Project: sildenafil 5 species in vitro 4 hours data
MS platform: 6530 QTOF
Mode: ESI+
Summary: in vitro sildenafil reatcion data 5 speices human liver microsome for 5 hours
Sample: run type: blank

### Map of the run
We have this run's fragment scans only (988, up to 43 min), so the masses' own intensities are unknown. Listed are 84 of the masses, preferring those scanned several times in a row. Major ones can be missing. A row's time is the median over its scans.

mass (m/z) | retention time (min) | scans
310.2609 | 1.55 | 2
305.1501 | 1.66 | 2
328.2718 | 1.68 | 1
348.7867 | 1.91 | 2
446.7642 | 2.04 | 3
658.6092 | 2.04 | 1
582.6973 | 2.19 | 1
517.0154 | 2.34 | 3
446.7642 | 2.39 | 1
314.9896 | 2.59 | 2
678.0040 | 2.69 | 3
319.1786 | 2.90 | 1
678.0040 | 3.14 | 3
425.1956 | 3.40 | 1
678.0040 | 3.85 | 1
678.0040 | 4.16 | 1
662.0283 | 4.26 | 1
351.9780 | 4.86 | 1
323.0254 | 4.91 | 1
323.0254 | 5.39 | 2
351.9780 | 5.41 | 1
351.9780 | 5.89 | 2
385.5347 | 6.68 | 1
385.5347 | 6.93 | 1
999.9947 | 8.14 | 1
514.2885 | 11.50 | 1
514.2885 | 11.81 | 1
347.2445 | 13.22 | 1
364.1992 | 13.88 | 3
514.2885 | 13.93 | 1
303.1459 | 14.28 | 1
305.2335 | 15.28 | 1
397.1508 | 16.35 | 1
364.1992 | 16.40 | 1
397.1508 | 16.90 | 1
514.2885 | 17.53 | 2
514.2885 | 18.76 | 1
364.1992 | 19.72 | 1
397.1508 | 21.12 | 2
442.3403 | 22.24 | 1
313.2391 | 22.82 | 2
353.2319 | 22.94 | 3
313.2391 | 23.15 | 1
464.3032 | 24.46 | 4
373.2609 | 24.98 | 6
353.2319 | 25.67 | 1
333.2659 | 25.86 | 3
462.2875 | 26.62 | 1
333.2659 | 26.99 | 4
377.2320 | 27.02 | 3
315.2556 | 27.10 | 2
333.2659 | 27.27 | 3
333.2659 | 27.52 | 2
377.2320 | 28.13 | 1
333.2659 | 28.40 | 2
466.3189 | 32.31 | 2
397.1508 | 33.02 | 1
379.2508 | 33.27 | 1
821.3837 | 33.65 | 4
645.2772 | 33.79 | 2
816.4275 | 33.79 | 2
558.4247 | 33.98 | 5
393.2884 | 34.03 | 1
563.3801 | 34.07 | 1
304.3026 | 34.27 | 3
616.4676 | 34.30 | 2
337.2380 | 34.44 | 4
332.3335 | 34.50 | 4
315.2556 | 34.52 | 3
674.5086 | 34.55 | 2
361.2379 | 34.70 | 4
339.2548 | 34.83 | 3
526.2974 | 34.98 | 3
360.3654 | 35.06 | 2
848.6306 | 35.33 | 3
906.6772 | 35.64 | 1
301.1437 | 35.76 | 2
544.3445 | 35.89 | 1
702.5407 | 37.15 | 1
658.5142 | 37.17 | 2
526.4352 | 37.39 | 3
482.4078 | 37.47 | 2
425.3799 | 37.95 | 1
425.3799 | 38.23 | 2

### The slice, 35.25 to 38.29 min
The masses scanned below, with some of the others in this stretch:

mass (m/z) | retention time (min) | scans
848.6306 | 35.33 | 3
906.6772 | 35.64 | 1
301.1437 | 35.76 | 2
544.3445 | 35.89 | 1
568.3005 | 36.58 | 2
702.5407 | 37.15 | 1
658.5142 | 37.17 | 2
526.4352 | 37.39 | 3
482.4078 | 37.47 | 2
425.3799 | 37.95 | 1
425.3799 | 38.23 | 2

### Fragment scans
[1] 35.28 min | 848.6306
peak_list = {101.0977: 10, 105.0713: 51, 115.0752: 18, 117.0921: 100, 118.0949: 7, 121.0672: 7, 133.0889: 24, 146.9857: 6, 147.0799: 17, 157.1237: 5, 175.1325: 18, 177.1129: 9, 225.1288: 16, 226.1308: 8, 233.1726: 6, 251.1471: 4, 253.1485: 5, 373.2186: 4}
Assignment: The ion is C42H90NO15+. Class: Organooxygen compounds.
Assigned peaks: 105.0713 = C8H9+; 115.0752 = C6H11O2+; 117.0921 = C6H13O2+; 157.1237 = C9H17O2+; 177.1129 = C8H17O4+; 225.1288 = C16H17O+; 373.2186 = C26H29O2+

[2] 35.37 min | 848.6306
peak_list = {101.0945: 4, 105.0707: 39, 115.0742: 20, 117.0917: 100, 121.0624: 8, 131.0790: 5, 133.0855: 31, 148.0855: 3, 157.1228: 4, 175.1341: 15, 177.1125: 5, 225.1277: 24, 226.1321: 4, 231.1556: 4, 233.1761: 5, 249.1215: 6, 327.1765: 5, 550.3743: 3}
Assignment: Tentatively CC(O)COC(C)COC(C)COC(C)COC(C)COC(C)COC(C)COC(C)COC(C)COC(C)COC(C)COC(C)COC(C)COC(C)CO (C42H86O15, [M+NH4]+).
Assigned peaks: 105.0707 = C8H9+; 117.0917 = C6H13O2+; 133.0855 = C6H13O3+; 175.1341 = C9H19O3+; 177.1125 = C8H17O4+; 225.1277 = C16H17O+; 233.1761 = C12H25O4+; 327.1765 = C24H23O+
Possible structures for C42H86O15 [M+NH4]+ (probability): CC(O)COC(C)COC(C)COC(C)COC(C)COC(C)COC(C)COC(C)COC(C)COC(C)COC(C)COC(C)COC(C)COC(C)CO: 69%; OCCCOCCCOCCCOCCCOCCCOCCCOCCCOCCCOCCCOCCCOCCCOCCCOCCCOCCCO: 5%; other: 26%

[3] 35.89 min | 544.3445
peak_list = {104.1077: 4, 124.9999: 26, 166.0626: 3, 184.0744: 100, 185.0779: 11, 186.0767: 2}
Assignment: Likely the lipid LPC 20:4 (C28H50NO7P, [M+H]+).
Assigned peaks: 104.1077 = C5H14NO+; 124.9999 = C2H6O4P+; 184.0744 = C5H15NO4P+

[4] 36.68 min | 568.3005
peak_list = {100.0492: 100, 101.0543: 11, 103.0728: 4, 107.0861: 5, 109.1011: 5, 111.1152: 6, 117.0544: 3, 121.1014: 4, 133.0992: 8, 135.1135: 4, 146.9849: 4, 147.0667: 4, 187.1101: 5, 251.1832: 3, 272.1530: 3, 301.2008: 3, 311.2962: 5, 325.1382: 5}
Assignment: Tentative composition C25H46NO13+. This spectrum alone may not be enough to confirm it. Some main peaks are unassigned, so the spectrum may be mixed.

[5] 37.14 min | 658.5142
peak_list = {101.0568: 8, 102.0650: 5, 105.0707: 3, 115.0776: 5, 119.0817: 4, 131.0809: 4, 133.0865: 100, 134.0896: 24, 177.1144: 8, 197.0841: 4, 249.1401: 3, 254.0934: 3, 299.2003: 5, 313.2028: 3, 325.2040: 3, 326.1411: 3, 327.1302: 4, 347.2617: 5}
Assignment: Tentative composition C33H72NO11+. This scan alone may not settle the call.
Assigned peaks: 133.0865 = C6H13O3+; 327.1302 = C12H23O10+
Possible structures for C33H68O11 [M+NH4]+ (probability): C13-Alcohol-10-ethoxylate, CCCCCCCCCCCCCOCCOCCOCCOCCOCCOCCOCCOCCOCCOCCO: 11%; CCCCCCCOCCOCCOCCOCCOCC(O)COCCOCCOCCOCCOCCCCCCC: 3%; CCCCCCCCOCCOCCOCCOCCOCCOCCOCCOCCOCCOCCOCCCCC: 3%; CCCCCCCOCCOCCOCCOCCOCCOCCOCCOCCOCCOCCOCCCCCC: 3%; other: 80%

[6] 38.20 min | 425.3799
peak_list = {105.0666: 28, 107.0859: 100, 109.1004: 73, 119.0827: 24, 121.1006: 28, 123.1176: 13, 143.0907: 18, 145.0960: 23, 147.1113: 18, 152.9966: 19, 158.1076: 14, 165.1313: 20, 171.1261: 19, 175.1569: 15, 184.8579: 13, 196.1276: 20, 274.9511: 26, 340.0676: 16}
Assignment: Tentative composition C30H49O+. This scan alone may not settle the call. Some main peaks are unassigned, so the spectrum may be mixed.

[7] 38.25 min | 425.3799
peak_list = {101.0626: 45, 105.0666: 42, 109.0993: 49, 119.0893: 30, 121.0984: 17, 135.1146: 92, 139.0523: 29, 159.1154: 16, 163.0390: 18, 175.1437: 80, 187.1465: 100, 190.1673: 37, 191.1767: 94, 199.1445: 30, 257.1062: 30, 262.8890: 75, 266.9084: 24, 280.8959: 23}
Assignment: Tentative composition C30H49O+. This scan alone may not settle the call. Some main peaks are unassigned, so the spectrum may be mixed.

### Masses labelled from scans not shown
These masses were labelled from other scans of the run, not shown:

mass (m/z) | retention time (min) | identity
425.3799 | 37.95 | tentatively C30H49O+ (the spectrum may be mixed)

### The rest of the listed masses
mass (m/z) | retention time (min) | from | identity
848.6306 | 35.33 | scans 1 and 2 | tentatively CC(O)COC(C)COC(C)COC(C)COC(C)COC(C)COC(C)COC(C)COC(C)COC(C)COC(C)COC(C)COC(C)COC(C)CO, C42H86O15 [M+NH4]+, usually a lab contaminant
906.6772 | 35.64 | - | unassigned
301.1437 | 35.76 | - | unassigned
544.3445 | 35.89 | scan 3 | likely LPC 20:4, C28H50NO7P [M+H]+
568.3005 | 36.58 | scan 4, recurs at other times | tentatively C25H46NO13+ (the spectrum may be mixed) (perhaps background, or a peak's tail)
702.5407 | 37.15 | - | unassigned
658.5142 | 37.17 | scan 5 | tentatively C33H72NO11+
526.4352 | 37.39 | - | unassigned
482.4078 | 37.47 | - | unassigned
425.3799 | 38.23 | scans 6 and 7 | tentatively C30H49O+ (the spectrum may be mixed)